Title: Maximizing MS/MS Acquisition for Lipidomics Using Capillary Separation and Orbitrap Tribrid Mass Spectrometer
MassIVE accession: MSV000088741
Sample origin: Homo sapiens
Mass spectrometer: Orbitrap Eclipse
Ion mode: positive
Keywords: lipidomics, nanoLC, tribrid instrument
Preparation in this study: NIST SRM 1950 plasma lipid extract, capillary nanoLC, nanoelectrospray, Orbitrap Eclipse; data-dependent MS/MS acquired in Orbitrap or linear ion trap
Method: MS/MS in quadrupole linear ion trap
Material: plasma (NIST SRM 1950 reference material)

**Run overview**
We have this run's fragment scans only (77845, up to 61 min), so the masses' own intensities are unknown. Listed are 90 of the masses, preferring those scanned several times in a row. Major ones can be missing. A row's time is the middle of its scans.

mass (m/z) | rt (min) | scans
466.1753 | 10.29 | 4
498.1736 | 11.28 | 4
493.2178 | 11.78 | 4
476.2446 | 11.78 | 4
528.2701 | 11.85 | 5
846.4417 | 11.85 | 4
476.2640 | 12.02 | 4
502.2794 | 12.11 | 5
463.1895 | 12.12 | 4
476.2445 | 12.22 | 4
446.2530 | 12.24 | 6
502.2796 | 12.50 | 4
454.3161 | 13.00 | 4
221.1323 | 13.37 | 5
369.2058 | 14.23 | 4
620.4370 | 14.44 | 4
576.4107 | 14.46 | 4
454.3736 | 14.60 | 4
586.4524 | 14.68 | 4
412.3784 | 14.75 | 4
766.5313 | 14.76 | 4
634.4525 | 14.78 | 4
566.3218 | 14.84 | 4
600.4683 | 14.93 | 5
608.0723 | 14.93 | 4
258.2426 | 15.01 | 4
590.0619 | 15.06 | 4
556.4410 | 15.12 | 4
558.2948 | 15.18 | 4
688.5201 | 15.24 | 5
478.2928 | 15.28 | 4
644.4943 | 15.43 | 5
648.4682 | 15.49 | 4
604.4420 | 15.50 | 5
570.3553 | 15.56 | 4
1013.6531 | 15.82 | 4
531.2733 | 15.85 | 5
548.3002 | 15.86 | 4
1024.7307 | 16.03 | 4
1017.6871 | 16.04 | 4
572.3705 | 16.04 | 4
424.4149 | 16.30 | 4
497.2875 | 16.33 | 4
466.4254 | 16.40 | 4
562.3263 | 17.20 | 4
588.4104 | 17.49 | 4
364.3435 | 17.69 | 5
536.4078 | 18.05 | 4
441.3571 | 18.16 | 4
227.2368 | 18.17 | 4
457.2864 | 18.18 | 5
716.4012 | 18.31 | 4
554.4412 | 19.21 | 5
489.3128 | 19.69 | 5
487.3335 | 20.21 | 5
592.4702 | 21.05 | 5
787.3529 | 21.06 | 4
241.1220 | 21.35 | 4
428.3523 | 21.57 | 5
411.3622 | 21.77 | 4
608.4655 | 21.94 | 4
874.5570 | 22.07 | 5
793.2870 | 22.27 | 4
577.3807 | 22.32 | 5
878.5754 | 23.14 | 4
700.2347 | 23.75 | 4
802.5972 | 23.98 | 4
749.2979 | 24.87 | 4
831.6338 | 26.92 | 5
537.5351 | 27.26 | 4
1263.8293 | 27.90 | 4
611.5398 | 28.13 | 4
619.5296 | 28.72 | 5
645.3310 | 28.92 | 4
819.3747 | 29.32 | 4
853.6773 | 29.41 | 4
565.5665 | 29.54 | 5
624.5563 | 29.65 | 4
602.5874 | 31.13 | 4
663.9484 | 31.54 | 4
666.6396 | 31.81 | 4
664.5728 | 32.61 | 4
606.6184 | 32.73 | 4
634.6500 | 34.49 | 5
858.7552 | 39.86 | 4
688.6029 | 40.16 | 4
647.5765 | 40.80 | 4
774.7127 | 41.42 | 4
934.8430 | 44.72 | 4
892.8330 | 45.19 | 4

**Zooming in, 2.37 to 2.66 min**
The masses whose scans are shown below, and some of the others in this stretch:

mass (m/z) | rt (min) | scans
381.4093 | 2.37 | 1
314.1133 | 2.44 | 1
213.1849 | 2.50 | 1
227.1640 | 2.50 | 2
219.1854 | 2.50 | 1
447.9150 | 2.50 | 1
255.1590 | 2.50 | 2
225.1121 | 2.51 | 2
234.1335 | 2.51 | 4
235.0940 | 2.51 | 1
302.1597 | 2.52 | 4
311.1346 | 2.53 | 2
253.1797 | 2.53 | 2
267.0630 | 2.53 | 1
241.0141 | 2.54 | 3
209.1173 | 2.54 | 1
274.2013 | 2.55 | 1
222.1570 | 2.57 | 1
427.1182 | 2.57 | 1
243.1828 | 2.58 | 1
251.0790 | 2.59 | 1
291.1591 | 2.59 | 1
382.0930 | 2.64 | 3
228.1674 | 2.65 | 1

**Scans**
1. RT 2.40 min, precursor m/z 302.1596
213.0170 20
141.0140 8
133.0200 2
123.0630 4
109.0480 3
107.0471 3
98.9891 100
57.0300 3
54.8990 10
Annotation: The ion is C14H24NO6+. This scan alone may not settle the call. Much of the strong signal is not assigned to this ion.

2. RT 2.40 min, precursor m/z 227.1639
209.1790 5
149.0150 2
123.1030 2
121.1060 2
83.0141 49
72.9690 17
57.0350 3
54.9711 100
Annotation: The ion is C13H23O3+. This scan alone may not settle the call. Much of the strong signal is not assigned to this ion.

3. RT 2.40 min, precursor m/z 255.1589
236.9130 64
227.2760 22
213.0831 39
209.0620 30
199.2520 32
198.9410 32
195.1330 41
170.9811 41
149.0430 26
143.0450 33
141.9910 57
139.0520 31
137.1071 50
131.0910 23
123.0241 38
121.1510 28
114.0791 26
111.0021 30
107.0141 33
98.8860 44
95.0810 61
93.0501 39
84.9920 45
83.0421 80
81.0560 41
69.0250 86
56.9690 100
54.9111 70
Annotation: Unknown.

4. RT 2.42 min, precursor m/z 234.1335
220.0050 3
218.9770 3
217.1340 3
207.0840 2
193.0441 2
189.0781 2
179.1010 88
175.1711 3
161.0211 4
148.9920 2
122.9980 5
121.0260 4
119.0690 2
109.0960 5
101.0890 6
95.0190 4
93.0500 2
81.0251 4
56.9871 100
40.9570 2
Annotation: Tentative composition C10H20NO5+. Another ion of the same compound would help confirm this. Much of the strong signal is not assigned to this ion.

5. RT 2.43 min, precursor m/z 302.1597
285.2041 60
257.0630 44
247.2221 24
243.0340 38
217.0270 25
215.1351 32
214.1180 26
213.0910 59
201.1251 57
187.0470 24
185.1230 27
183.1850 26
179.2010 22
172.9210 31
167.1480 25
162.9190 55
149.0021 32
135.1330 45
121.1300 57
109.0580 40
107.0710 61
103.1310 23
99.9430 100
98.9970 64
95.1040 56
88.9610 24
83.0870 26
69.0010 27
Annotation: The ion is C14H24NO6+. This scan alone may not settle the call. Much of the strong signal is not assigned to this ion.

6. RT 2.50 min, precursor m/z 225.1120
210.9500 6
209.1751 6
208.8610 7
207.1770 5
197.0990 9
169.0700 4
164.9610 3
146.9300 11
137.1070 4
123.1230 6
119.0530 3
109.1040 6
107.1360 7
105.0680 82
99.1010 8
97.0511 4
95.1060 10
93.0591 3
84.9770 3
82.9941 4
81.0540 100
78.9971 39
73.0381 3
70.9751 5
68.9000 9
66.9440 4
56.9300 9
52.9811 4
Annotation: The ion is C12H17O4+. This scan alone may not settle the call.

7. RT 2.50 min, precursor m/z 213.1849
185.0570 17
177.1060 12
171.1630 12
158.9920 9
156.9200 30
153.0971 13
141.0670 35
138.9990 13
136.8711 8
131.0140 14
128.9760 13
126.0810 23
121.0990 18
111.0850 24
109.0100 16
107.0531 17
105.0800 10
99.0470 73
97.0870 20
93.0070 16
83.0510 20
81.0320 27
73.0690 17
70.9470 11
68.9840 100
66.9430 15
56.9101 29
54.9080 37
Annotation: Tentative composition C13H25O2+. Much of the strong signal is not assigned to this ion.

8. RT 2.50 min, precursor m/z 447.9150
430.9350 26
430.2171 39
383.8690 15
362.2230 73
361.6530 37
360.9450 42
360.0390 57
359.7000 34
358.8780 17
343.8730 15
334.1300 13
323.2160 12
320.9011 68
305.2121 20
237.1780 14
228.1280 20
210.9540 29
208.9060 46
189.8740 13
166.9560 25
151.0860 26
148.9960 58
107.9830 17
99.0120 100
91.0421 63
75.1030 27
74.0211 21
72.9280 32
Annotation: Unknown.

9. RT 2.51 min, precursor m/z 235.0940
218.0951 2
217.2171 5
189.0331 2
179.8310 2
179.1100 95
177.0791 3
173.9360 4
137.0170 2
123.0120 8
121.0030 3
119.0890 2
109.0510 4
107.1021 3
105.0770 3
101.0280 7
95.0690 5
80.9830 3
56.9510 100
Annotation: Tentative composition C11H16NaO4+. Another ion of the same compound would help confirm this.

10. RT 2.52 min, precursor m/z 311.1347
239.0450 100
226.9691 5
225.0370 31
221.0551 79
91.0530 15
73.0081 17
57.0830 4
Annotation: Likely siloxane background ion. This scan alone may not settle the call. Estimated probability 0.93.

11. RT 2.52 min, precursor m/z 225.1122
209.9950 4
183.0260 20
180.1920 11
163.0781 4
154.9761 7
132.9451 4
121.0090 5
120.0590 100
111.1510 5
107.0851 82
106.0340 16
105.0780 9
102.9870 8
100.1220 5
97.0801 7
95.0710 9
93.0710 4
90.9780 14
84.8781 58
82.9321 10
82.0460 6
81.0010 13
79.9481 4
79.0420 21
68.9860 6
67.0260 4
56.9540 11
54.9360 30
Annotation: The ion is C12H17O4+. This scan alone may not settle the call. Much of the strong signal is not assigned to this ion.

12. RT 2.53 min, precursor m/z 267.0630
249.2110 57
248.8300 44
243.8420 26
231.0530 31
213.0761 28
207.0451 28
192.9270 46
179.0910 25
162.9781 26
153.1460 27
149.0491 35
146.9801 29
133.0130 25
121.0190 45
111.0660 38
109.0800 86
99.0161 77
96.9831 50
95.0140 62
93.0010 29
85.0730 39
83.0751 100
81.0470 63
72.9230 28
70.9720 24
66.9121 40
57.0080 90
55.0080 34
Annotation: No confident match or formula.

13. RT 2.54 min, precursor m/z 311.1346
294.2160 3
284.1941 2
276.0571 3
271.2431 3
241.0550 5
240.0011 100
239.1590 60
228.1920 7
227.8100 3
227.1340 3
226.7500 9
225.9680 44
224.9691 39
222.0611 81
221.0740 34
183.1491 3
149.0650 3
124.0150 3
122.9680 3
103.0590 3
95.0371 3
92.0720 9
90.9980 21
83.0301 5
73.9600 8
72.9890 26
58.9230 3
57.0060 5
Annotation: Likely siloxane background ion. This scan alone may not settle the call. Estimated probability 0.93.

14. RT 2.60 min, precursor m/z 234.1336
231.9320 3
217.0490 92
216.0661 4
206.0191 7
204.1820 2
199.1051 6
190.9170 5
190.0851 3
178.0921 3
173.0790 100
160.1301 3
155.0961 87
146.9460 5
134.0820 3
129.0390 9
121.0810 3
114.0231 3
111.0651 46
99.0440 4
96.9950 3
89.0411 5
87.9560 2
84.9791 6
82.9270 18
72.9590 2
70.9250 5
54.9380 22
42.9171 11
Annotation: Tentative composition C10H20NO5+. This scan alone may not settle the call. Much of the strong signal is not assigned to this ion.

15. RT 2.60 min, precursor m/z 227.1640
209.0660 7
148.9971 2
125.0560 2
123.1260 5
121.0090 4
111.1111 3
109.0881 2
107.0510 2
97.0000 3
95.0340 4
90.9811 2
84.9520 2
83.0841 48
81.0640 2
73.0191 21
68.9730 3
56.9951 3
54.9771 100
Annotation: The ion is C13H23O3+. This scan alone may not settle the call. Much of the strong signal is not assigned to this ion.

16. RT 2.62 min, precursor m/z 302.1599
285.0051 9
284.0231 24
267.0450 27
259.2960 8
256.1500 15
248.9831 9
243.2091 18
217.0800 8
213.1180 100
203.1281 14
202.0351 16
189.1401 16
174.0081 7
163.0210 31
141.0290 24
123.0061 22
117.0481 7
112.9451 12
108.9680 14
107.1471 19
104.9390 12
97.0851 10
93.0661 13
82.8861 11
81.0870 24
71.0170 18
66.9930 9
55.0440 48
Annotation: The ion is C14H24NO6+. This scan alone may not settle the call. Much of the strong signal is not assigned to this ion.

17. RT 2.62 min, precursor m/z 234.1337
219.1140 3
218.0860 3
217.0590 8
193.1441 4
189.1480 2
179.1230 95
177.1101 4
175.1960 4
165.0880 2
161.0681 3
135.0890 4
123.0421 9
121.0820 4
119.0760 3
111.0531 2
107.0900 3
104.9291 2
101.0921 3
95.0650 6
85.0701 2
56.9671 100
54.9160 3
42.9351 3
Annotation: Tentative composition C10H20NO5+. This scan alone may not settle the call. Much of the strong signal is not assigned to this ion.

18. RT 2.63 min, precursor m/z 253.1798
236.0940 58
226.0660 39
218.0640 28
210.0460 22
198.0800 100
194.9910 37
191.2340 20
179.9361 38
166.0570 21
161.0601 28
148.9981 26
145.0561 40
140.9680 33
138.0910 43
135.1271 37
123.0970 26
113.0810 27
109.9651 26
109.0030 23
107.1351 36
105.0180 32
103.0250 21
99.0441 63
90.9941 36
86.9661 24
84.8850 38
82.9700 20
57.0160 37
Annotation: Tentative composition C15H25O3+. Much of the strong signal is not assigned to this ion.

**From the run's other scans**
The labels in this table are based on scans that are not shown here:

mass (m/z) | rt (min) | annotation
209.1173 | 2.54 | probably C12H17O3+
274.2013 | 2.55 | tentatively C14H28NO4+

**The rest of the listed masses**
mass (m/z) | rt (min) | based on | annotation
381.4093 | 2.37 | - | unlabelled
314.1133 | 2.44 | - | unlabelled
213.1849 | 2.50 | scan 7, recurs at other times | tentatively C13H25O2+ (the spectrum may be mixed) (perhaps background, or a peak's tail)
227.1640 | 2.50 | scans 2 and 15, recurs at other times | probably C13H23O3+ (the spectrum may be mixed) (perhaps background, or a peak's tail)
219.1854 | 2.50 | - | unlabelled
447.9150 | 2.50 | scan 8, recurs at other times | unlabelled (perhaps background, or a peak's tail)
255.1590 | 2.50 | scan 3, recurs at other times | unlabelled (perhaps background, or a peak's tail)
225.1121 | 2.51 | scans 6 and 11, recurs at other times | probably C12H17O4+ (perhaps background, or a peak's tail)
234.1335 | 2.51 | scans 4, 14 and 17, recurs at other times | tentatively C10H20NO5+ (the spectrum may be mixed) (perhaps background, or a peak's tail)
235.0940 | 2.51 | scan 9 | tentatively C11H16NaO4+
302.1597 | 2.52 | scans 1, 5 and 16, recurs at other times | probably C14H24NO6+ (the spectrum may be mixed) (perhaps background, or a peak's tail)
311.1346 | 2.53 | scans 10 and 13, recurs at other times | probably a siloxane background ion (perhaps background, or a peak's tail)
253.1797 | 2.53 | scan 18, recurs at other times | tentatively C15H25O3+ (the spectrum may be mixed) (perhaps background, or a peak's tail)
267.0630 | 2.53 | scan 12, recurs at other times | unlabelled (perhaps background, or a peak's tail)
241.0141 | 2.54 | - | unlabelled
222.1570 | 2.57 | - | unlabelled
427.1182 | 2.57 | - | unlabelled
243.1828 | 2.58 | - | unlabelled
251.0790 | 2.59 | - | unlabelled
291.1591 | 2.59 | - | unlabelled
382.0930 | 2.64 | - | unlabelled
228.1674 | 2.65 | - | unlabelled